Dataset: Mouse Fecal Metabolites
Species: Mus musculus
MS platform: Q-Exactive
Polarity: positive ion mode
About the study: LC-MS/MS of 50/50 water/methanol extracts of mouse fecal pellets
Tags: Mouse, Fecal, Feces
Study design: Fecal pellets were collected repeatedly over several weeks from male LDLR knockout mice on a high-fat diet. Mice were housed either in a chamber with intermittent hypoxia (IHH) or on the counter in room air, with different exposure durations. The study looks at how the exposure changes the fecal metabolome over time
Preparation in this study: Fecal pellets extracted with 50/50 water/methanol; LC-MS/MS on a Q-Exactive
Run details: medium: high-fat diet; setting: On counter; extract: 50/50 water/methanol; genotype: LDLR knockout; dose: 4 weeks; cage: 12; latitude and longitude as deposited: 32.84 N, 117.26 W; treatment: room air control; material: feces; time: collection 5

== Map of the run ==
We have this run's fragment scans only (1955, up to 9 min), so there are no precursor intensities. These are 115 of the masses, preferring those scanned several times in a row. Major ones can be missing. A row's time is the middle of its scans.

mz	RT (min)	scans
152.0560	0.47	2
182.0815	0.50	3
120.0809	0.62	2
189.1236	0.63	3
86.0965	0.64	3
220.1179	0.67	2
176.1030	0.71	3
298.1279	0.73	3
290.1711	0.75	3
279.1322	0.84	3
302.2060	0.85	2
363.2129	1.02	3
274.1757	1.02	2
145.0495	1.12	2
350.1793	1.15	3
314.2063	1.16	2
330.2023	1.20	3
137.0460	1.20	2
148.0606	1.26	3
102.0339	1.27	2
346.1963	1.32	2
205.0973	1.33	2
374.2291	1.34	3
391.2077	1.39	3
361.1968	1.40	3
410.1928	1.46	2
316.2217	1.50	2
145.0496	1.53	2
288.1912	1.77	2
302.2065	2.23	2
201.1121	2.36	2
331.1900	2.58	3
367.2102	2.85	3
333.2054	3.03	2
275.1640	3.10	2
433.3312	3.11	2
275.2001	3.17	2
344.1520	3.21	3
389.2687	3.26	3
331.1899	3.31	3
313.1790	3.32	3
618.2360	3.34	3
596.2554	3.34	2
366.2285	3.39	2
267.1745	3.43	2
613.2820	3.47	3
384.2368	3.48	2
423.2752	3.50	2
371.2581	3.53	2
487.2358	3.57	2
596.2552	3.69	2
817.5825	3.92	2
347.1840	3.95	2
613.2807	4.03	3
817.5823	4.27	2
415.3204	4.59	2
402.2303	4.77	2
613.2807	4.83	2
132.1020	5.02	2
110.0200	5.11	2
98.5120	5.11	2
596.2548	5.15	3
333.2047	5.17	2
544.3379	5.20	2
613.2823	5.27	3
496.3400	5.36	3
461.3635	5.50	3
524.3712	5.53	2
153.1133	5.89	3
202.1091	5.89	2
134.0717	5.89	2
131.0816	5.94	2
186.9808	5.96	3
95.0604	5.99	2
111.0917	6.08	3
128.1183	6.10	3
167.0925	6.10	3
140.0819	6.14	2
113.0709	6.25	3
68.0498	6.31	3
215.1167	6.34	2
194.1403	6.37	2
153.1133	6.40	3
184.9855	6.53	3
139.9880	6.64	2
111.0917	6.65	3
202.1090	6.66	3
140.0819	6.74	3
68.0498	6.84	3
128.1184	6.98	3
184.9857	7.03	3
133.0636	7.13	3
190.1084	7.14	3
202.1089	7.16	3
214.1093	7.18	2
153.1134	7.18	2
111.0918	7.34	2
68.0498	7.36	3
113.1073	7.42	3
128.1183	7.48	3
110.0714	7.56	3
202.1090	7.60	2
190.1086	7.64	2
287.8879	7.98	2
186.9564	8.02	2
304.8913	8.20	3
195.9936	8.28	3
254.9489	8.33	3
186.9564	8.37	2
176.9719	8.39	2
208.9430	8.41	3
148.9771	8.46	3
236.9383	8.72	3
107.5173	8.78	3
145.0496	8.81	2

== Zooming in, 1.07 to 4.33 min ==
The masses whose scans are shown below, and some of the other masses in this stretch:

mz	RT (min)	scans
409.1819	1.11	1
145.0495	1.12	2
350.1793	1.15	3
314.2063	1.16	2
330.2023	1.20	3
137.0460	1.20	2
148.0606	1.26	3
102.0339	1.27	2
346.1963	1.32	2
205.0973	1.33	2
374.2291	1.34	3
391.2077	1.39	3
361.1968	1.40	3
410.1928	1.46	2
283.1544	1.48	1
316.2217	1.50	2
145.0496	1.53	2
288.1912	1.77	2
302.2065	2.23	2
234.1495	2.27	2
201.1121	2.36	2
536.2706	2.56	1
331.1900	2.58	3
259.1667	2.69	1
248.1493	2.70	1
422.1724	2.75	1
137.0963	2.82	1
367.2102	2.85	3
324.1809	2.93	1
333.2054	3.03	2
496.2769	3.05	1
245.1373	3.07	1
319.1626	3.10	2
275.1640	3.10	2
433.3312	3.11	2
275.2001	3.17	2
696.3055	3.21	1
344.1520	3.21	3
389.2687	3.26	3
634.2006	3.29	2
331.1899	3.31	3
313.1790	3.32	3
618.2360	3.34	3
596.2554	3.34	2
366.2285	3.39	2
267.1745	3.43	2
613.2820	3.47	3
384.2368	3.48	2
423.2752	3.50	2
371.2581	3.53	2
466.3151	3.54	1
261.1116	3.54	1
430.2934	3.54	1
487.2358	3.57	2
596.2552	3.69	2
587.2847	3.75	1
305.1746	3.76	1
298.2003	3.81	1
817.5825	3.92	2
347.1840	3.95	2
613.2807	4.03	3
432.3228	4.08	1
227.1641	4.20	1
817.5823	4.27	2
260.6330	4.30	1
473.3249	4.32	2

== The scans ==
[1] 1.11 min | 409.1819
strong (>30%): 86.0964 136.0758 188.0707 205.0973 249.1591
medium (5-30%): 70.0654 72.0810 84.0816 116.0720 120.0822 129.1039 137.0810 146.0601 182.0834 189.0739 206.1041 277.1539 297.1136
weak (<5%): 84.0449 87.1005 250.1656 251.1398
Small ions: 86.0964 C5H12N+, 84.0816 C5H10N+, 72.0810 C4H10N+, 70.0654 C4H8N+.

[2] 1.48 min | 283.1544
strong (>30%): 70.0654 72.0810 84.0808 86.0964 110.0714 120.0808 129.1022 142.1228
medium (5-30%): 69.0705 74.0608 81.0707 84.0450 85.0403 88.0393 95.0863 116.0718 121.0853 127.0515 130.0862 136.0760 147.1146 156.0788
Small ions: 120.0808 C8H10N+, 116.0718 C5H10NO2+, 95.0863 C7H11+, 88.0393 C3H6NO2+, 86.0964 C5H12N+, 85.0403 C3H5N2O+, 84.0808 C5H10N+, 84.0450 C4H6NO+, 81.0707 C6H9+, 74.0608 C3H8NO+, 72.0810 C4H10N+, 70.0654 C4H8N+, 69.0705 C5H9+.

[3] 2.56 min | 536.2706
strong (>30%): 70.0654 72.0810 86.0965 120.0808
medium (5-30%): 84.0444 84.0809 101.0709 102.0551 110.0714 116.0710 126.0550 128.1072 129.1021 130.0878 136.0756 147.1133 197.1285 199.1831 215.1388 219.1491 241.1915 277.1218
Ion formula probably C25H38N5O8+. Another ion of the same compound would help confirm this. (p = 0.62).
Peak assignments:
  277.1218 = C19H17O2+
  241.1915 = C13H25N2O2+
  219.1491 = C13H19N2O+
  215.1388 = C10H19N2O3+
  197.1285 = C10H17N2O2+
  147.1133 = C6H15N2O2+
  136.0756 = C8H10NO+
  129.1021 = C6H13N2O+
  128.1072 = C7H14NO+
  126.0550 = C6H8NO2+
  120.0808 = C8H10N+
  116.0710 = C5H10NO2+
  110.0714 = C5H8N3+
  102.0551 = C4H8NO2+
  101.0709 = C4H9N2O+
  86.0965 = C5H12N+
  84.0809 = C5H10N+
  84.0444 = C4H6NO+
  72.0810 = C4H10N+
  70.0654 = C4H8N+

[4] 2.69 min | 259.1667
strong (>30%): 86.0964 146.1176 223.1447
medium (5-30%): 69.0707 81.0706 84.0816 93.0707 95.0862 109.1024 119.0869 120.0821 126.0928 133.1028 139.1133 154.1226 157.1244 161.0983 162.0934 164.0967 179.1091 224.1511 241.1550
Ion formula probably C12H23N2O4+. (p = 0.69).
Peak assignments:
  241.1550 = C12H21N2O3+ (H2O lost)
  223.1447 = C12H19N2O2+ (2 H2O lost)
  154.1226 = C9H16NO+
  146.1176 = C7H16NO2+
  109.1024 = C8H13+
  95.0862 = C7H11+
  93.0707 = C7H9+
  86.0964 = C5H12N+
  84.0816 = C5H10N+
  81.0706 = C6H9+
  69.0707 = C5H9+

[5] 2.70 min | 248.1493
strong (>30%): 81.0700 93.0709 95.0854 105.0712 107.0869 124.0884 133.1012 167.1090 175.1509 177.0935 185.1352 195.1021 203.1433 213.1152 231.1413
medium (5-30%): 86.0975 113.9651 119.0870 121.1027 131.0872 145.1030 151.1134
Mass differences fit C6H10O5 to 86.0975. Small ions: 95.0854 C7H11+, 93.0709 C7H9+, 86.0975 C5H12N+, 81.0700 C6H9+.

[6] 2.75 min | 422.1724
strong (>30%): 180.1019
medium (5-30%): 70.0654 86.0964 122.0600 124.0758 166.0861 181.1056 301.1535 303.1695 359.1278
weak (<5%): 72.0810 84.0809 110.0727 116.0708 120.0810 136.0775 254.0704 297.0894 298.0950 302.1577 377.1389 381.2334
Ranked ion formulas (unconfirmed): C21H29NO6P+, score 0.49. Small ions: 86.0964 C5H12N+, 70.0654 C4H8N+.

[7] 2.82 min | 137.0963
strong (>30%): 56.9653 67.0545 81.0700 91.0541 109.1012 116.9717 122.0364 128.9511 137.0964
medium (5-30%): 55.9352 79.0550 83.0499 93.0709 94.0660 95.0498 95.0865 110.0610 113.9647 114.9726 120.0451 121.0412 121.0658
The ion is C9H13O+.

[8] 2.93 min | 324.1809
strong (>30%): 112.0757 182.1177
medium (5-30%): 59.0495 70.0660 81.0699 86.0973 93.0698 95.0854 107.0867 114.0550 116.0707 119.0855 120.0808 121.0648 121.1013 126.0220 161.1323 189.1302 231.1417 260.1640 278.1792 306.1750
Ion C17H26NO5+, likely [M+H]+ of C17H25NO5; structure open. (p = 0.82).
Peak assignments:
  260.1640 = C16H22NO2+ (CH2O2 + H2O lost)
  182.1177 = C10H16NO2+
  161.1323 = C12H17+
  121.1013 = C9H13+
  121.0648 = C8H9O+
  120.0808 = C8H10N+
  119.0855 = C9H11+
  116.0707 = C5H10NO2+
  114.0550 = C5H8NO2+
  112.0757 = C6H10NO+
  107.0867 = C8H11+
  95.0854 = C7H11+
  93.0698 = C7H9+
  86.0973 = C5H12N+
  81.0699 = C6H9+
  70.0660 = C4H8N+
  59.0495 = C3H7O+

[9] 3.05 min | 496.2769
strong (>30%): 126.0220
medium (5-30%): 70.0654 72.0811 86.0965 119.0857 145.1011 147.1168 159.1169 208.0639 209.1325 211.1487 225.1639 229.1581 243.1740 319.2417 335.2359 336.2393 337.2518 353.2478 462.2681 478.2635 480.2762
Ion C26H42NO6S+, likely [M+H]+ of C26H41NO6S; structure open. (p = 0.78). Class: Steroids and steroid derivatives.
Chance of each structure for C26H41NO6S [M+H]+:
  CC(CCC(=O)NCCS(=O)(=O)O)C1CCC2C3CCC4CC(=O)CCC4(C)C3=CC(O)C12C (in silico): 0.12
  CC(CCC(=O)NCCS(=O)(=O)O)C1CCC2C3CC(O)C4=CC(=O)CCC4(C)C3CCC12C (in silico): 0.04
  something else: 0.84
Peak assignments:
  478.2635 = C26H40NO5S+ (H2O lost)
  353.2478 = C24H33O2+
  337.2518 = C24H33O+
  335.2359 = C24H31O+
  319.2417 = C24H31+
  243.1740 = C17H23O+
  229.1581 = C16H21O+
  225.1639 = C17H21+
  211.1487 = C16H19+
  209.1325 = C16H17+
  208.0639 = C7H14NO4S+
  159.1169 = C12H15+
  147.1168 = C11H15+
  145.1011 = C11H13+
  126.0220 = C2H8NO3S+
  119.0857 = C9H11+
  86.0965 = C5H12N+
  72.0811 = C4H10N+
  70.0654 = C4H8N+

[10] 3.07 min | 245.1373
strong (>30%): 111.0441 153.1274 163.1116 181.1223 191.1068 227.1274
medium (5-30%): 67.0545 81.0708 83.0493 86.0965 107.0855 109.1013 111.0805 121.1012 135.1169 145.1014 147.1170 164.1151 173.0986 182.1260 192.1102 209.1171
Formula only (level 4): C12H20O5, [M+H]+.
Peak assignments:
  227.1274 = C12H19O4+ (H2O lost)
  209.1171 = C12H17O3+ (2 H2O lost)
  191.1068 = C12H15O2+ (3 H2O lost)
  181.1223 = C11H17O2+ (CH2O2 + H2O lost)
  163.1116 = C11H15O+
  153.1274 = C10H17O+ (C2H4O4 lost)
  147.1170 = C11H15+
  145.1014 = C11H13+
  135.1169 = C10H15+
  121.1012 = C9H13+
  111.0805 = C7H11O+
  111.0441 = C6H7O2+
  109.1013 = C8H13+
  107.0855 = C8H11+
  83.0493 = C5H7O+
  81.0708 = C6H9+
  67.0545 = C5H7+

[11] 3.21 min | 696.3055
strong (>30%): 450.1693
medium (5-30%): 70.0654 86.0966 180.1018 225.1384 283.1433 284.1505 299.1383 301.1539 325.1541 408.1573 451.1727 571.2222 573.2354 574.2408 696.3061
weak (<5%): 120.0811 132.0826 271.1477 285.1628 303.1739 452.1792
Ion C35H46N5O8S+, likely [M+H]+ of C35H45N5O8S; structure open. (p = 0.90). Class: Tetrapyrroles and derivatives.
Peak assignments:
  696.3061 = C35H46N5O8S+ (precursor)
  180.1018 = C10H14NO2+
  86.0966 = C5H12N+
  70.0654 = C4H8N+

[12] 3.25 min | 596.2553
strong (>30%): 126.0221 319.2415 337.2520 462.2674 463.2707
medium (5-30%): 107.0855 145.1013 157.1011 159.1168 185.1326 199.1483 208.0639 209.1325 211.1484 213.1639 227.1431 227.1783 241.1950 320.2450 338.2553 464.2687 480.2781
[M+H]+ of C26H45NO10S2; a weak lead is 3-Sulfocholyltaurine, CC(CCC(=O)NCCS(=O)(=O)O)C1CCC2C3C(O)CC4CC(OS(=O)(=O)O)CCC4(C)C3CC(O)C12C or something close to it. (p = 0.52). Class: Steroids and steroid derivatives.
Chance of each structure for C26H45NO10S2 [M+H]+:
  3-Sulfocholyltaurine, CC(CCC(=O)NCCS(=O)(=O)O)C1CCC2C3C(O)CC4CC(OS(=O)(=O)O)CCC4(C)C3CC(O)C12C: 0.40
  CC(CCC(=O)NCCS(=O)(=O)O)C1CCC2C3C(OS(=O)(=O)O)CC4CC(O)CCC4(C)C3CC(O)C12C: 0.13
  CC(CCC(=O)NCCS(=O)(=O)O)C1CCC2C3C(OS(=O)(=O)O)C(O)C4CC(O)CCC4(C)C3CCC12C: 0.06
  something else: 0.41
Peak assignments:
  464.2687 = C22H42NO7S+
  337.2520 = C24H33O+
  319.2415 = C24H31+
  241.1950 = C18H25+
  227.1783 = C17H23+
  227.1431 = C16H19O+
  213.1639 = C16H21+
  211.1484 = C16H19+
  209.1325 = C16H17+
  208.0639 = C7H14NO4S+
  199.1483 = C15H19+
  185.1326 = C14H17+
  159.1168 = C12H15+
  157.1011 = C12H13+
  145.1013 = C11H13+
  126.0221 = C2H8NO3S+
  107.0855 = C8H11+

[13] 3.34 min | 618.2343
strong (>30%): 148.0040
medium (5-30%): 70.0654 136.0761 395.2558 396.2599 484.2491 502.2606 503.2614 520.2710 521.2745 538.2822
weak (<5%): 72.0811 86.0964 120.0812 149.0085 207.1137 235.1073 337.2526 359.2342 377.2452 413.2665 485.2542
Comes out with scan 12, and together they fit one molecule, C26H45NO10S2, as [M+H]+ there and [M+Na]+ here. So this ion is probably C26H45NNaO10S2+.
Peak assignments:
  538.2822 = C26H45NNaO7S+ (SO3 lost)
  520.2710 = C26H43NNaO6S+ (H2O4S lost)

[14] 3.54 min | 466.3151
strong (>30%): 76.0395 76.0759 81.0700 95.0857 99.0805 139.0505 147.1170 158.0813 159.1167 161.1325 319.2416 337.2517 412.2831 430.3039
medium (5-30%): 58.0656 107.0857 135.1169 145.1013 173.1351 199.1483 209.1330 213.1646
Likely glycohyocholic acid, CC(CCC(=O)NCC(=O)O)C1CCC2C3C(O)C(O)C4CC(O)CCC4(C)C3CCC12C or a close isomer (C26H43NO6, [M+H]+). (p = 0.74). Class: Steroids and steroid derivatives.
Peak assignments:
  412.2831 = C26H38NO3+ (3 H2O lost)
  337.2517 = C24H33O+
  319.2416 = C24H31+
  213.1646 = C16H21+
  209.1330 = C16H17+
  199.1483 = C15H19+
  161.1325 = C12H17+
  159.1167 = C12H15+
  158.0813 = C7H12NO3+
  147.1170 = C11H15+
  145.1013 = C11H13+
  135.1169 = C10H15+
  107.0857 = C8H11+
  99.0805 = C6H11O+
  95.0857 = C7H11+
  81.0700 = C6H9+
  76.0759 = C3H10NO+
  76.0395 = C2H6NO2+
  58.0656 = C3H8N+

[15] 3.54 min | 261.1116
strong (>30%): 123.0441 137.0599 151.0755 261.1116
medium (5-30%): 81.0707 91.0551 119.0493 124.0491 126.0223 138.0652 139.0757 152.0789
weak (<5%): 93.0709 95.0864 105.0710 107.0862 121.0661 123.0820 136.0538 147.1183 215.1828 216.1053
Ion C15H17O4+, likely [M+H]+ of C15H16O4; structure open. (p = 0.99). Class: Stilbenes.
Chance of each structure for C15H16O4 [M+H]+:
  4-[2-(3-hydroxy-5-methoxyphenyl)ethyl]benzene-1,2-diol, COc1cc(O)cc(CCc2ccc(O)c(O)c2)c1: 0.18
  something else: 0.82
Peak assignments:
  261.1116 = C15H17O4+ (precursor)
  151.0755 = C9H11O2+
  139.0757 = C8H11O2+
  137.0599 = C8H9O2+
  123.0441 = C7H7O2+
  119.0493 = C8H7O+
  93.0709 = C7H9+
  91.0551 = C7H7+
  81.0707 = C6H9+

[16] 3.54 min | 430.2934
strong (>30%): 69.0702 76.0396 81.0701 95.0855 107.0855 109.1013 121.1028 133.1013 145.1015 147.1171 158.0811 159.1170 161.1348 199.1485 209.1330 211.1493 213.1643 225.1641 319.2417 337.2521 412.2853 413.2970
Elutes with scan 14, and together they fit one molecule, C26H43NO6, as [M+H]+ there and [M+H-2H2O]+ here. That would make the ion C26H40NO4+.
Peak assignments:
  412.2853 = C26H38NO3+ (H2O lost)
  337.2521 = C24H33O+ (C2H7NO3 lost)
  319.2417 = C24H31+
  225.1641 = C17H21+
  213.1643 = C16H21+
  211.1493 = C16H19+
  209.1330 = C16H17+
  199.1485 = C15H19+
  159.1170 = C12H15+
  158.0811 = C7H12NO3+
  147.1171 = C11H15+
  145.1015 = C11H13+
  133.1013 = C10H13+
  109.1013 = C8H13+
  107.0855 = C8H11+
  95.0855 = C7H11+
  81.0701 = C6H9+
  76.0396 = C2H6NO2+
  69.0702 = C5H9+

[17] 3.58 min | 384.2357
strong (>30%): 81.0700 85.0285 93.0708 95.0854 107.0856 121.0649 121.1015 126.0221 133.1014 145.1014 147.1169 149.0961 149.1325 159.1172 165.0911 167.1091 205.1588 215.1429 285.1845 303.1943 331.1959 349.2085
[M+H]+ of CAR 13:3;O2, C20H33NO6 (rule-based lipid annotation). Only the carbons, unsaturation and extra oxygens of the chain are known.
Peak assignments:
  303.1943 = C19H27O3+
  285.1845 = C19H25O2+
  205.1588 = C14H21O+
  165.0911 = C10H13O2+
  159.1172 = C12H15+
  149.1325 = C11H17+
  149.0961 = C10H13O+
  147.1169 = C11H15+
  145.1014 = C11H13+
  133.1014 = C10H13+
  121.1015 = C9H13+
  121.0649 = C8H9O+
  107.0856 = C8H11+
  95.0854 = C7H11+
  93.0708 = C7H9+
  85.0285 = C4H5O2+
  81.0700 = C6H9+

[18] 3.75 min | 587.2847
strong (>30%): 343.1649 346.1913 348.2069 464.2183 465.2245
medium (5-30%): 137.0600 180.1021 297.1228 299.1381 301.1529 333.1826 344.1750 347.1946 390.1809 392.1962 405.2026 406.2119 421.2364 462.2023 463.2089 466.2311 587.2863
Ion C33H39N4O6+, likely [M+H]+ of C33H38N4O6; structure open. (p = 0.90). Class: Tetrapyrroles and derivatives.
Chance of each structure for C33H38N4O6 [M+H]+:
  C=CC1=C(C)C(Cc2[nH]c(C=c3[nH]c(=CC4=NC(=O)C(C)C4=CC)c(C)c3CCC(=O)O)c(CCC(=O)O)c2C)NC1=O: 0.45
  something else: 0.55
Peak assignments:
  587.2863 = C33H39N4O6+ (precursor)
  466.2311 = C26H32N3O5+
  465.2245 = C28H33O6+
  464.2183 = C26H30N3O5+
  463.2089 = C28H31O6+
  462.2023 = C26H28N3O5+
  406.2119 = C24H28N3O3+
  405.2026 = C21H29N2O6+
  392.1962 = C23H26N3O3+
  390.1809 = C23H24N3O3+
  348.2069 = C22H26N3O+
  346.1913 = C22H24N3O+
  344.1750 = C22H22N3O+
  343.1649 = C19H23N2O4+
  299.1381 = C17H19N2O3+
  297.1228 = C17H17N2O3+
  180.1021 = C10H14NO2+
  137.0600 = C8H9O2+

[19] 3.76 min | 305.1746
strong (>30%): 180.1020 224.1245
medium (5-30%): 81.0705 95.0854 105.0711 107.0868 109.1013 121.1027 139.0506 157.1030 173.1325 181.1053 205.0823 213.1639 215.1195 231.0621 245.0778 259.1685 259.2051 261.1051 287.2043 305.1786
Mass differences fit CH2O2 to 259.1685, C5H8O4 to 173.1325. Small ions: 173.1325 C13H17+, 109.1013 C8H13+, 107.0868 C8H11+, 105.0711 C8H9+, 95.0854 C7H11+, 81.0705 C6H9+.

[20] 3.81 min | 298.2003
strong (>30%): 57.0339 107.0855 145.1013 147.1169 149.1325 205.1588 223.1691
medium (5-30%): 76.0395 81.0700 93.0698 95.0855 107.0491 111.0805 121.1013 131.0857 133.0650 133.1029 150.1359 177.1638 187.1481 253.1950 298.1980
The ion is C16H28NO4+. (p = 1.00).
Peak assignments:
  298.1980 = C16H28NO4+ (precursor)
  223.1691 = C14H23O2+ (C2H5NO2 lost)
  205.1588 = C14H21O+ (C2H7NO3 lost)
  187.1481 = C14H19+
  177.1638 = C13H21+
  149.1325 = C11H17+
  147.1169 = C11H15+
  145.1013 = C11H13+
  133.0650 = C9H9O+
  131.0857 = C10H11+
  121.1013 = C9H13+
  111.0805 = C7H11O+
  107.0855 = C8H11+
  107.0491 = C7H7O+
  95.0855 = C7H11+
  93.0698 = C7H9+
  81.0700 = C6H9+
  76.0395 = C2H6NO2+
  57.0339 = C3H5O+

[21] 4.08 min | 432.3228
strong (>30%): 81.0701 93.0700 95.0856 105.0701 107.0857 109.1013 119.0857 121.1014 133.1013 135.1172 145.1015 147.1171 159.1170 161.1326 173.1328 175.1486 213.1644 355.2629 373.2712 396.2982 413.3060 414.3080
Small ions: 173.1328 C13H17+, 161.1326 C12H17+, 159.1170 C12H15+, 147.1171 C11H15+, 145.1015 C11H13+, 135.1172 C10H15+, 133.1013 C10H13+, 121.1014 C9H13+, 119.0857 C9H11+, 109.1013 C8H13+, 107.0857 C8H11+, 105.0701 C8H9+, 95.0856 C7H11+, 93.0700 C7H9+, 81.0701 C6H9+.

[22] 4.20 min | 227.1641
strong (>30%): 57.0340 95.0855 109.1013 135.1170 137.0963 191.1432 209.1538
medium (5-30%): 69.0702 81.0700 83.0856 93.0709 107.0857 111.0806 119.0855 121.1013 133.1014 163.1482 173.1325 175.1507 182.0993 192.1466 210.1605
The ion is C13H23O3+. (p = 1.00).
Peak assignments:
  209.1538 = C13H21O2+ (H2O lost)
  191.1432 = C13H19O+ (2 H2O lost)
  173.1325 = C13H17+ (3 H2O lost)
  163.1482 = C12H19+ (CH2O2 + H2O lost)
  137.0963 = C9H13O+ (C4H10O2 lost)
  135.1170 = C10H15+ (C3H8O3 lost)
  133.1014 = C10H13+
  121.1013 = C9H13+
  119.0855 = C9H11+
  111.0806 = C7H11O+
  109.1013 = C8H13+
  107.0857 = C8H11+
  95.0855 = C7H11+
  93.0709 = C7H9+
  83.0856 = C6H11+
  81.0700 = C6H9+
  69.0702 = C5H9+
  57.0340 = C3H5O+

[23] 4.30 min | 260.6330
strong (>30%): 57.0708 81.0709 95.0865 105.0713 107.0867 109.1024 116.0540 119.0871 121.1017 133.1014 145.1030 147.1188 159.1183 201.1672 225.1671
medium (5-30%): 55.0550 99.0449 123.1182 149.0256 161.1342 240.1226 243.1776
Small ions: 57.0708 C4H9+, 55.0550 C4H7+.

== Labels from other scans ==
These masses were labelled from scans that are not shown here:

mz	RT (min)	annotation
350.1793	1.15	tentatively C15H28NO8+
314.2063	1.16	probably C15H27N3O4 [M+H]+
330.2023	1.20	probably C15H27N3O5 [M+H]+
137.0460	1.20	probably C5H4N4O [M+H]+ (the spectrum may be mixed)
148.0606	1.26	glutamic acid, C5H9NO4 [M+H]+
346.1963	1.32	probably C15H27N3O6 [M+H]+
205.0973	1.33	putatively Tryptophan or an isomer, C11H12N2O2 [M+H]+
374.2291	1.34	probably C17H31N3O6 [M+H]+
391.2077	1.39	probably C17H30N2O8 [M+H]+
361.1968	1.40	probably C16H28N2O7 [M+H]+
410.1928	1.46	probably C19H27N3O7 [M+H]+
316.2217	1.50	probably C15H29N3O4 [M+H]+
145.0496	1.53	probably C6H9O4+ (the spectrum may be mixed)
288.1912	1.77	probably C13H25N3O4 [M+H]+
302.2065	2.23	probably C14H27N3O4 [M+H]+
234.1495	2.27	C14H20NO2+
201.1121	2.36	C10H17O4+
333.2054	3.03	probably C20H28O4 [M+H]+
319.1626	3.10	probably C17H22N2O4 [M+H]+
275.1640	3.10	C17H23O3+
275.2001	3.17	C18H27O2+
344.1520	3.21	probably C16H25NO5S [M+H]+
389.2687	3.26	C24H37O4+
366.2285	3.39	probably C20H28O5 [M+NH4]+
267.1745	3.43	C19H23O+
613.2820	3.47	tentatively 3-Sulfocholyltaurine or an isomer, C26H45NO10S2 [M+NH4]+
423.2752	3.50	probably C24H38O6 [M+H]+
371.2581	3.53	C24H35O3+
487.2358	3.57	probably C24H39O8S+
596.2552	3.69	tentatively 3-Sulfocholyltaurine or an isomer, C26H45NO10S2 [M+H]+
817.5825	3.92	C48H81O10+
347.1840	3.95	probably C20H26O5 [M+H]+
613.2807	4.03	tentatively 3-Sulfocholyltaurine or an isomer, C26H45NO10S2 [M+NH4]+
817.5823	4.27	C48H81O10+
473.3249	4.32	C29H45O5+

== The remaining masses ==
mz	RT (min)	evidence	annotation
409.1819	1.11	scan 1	unassigned
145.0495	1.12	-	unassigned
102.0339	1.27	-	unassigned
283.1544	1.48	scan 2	unassigned
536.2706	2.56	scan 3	tentatively C25H38N5O8+
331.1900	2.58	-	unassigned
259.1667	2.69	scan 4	tentatively C12H23N2O4+
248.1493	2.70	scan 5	unassigned
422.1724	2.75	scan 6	unassigned
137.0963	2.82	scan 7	probably C9H13O+
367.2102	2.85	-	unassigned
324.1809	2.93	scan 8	probably C17H25NO5 [M+H]+
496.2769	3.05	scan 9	probably C26H41NO6S [M+H]+
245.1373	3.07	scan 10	probably C12H20O5 [M+H]+
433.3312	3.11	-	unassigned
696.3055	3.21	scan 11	probably C35H45N5O8S [M+H]+
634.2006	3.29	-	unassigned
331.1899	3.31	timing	probably [M+H-H2O]+ of the molecule that gives 366.2285 (C20H28O5)
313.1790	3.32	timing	probably [M+H-2H2O]+ of the molecule that gives 366.2285 (C20H28O5)
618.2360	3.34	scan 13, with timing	probably [M+Na]+ of the molecule that gives 596.2554 (tentatively 3-Sulfocholyltaurine or an isomer)
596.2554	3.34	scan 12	tentatively 3-Sulfocholyltaurine or an isomer, C26H45NO10S2 [M+H]+
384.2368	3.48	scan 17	CAR 13:3;O2, C20H33NO6 [M+H]+
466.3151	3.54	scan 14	likely glycohyocholic acid or an isomer, C26H43NO6 [M+H]+
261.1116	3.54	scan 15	probably C15H16O4 [M+H]+
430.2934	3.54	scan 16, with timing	probably [M+H-2H2O]+ of the molecule that gives 466.3151 (likely glycohyocholic acid or an isomer)
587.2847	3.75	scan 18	probably C33H38N4O6 [M+H]+
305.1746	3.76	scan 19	unassigned
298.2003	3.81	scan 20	C16H28NO4+
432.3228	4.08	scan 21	unassigned
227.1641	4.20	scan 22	C13H23O3+
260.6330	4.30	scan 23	unassigned

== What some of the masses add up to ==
- At 3.34 min, 2 masses probably come from one molecule, tentatively 3-Sulfocholyltaurine or an isomer (C26H45NO10S2): 596.2554 [M+H]+ and 618.2360 [M+Na]+.
- At 3.39 min, 3 masses probably come from one molecule, C20H28O5: 366.2285 [M+NH4]+, 331.1899 [M+H-H2O]+ and 313.1790 [M+H-2H2O]+.
- At 3.54 min, 2 masses probably come from one molecule, likely glycohyocholic acid or an isomer (C26H43NO6): 466.3151 [M+H]+ and 430.2934 [M+H-2H2O]+.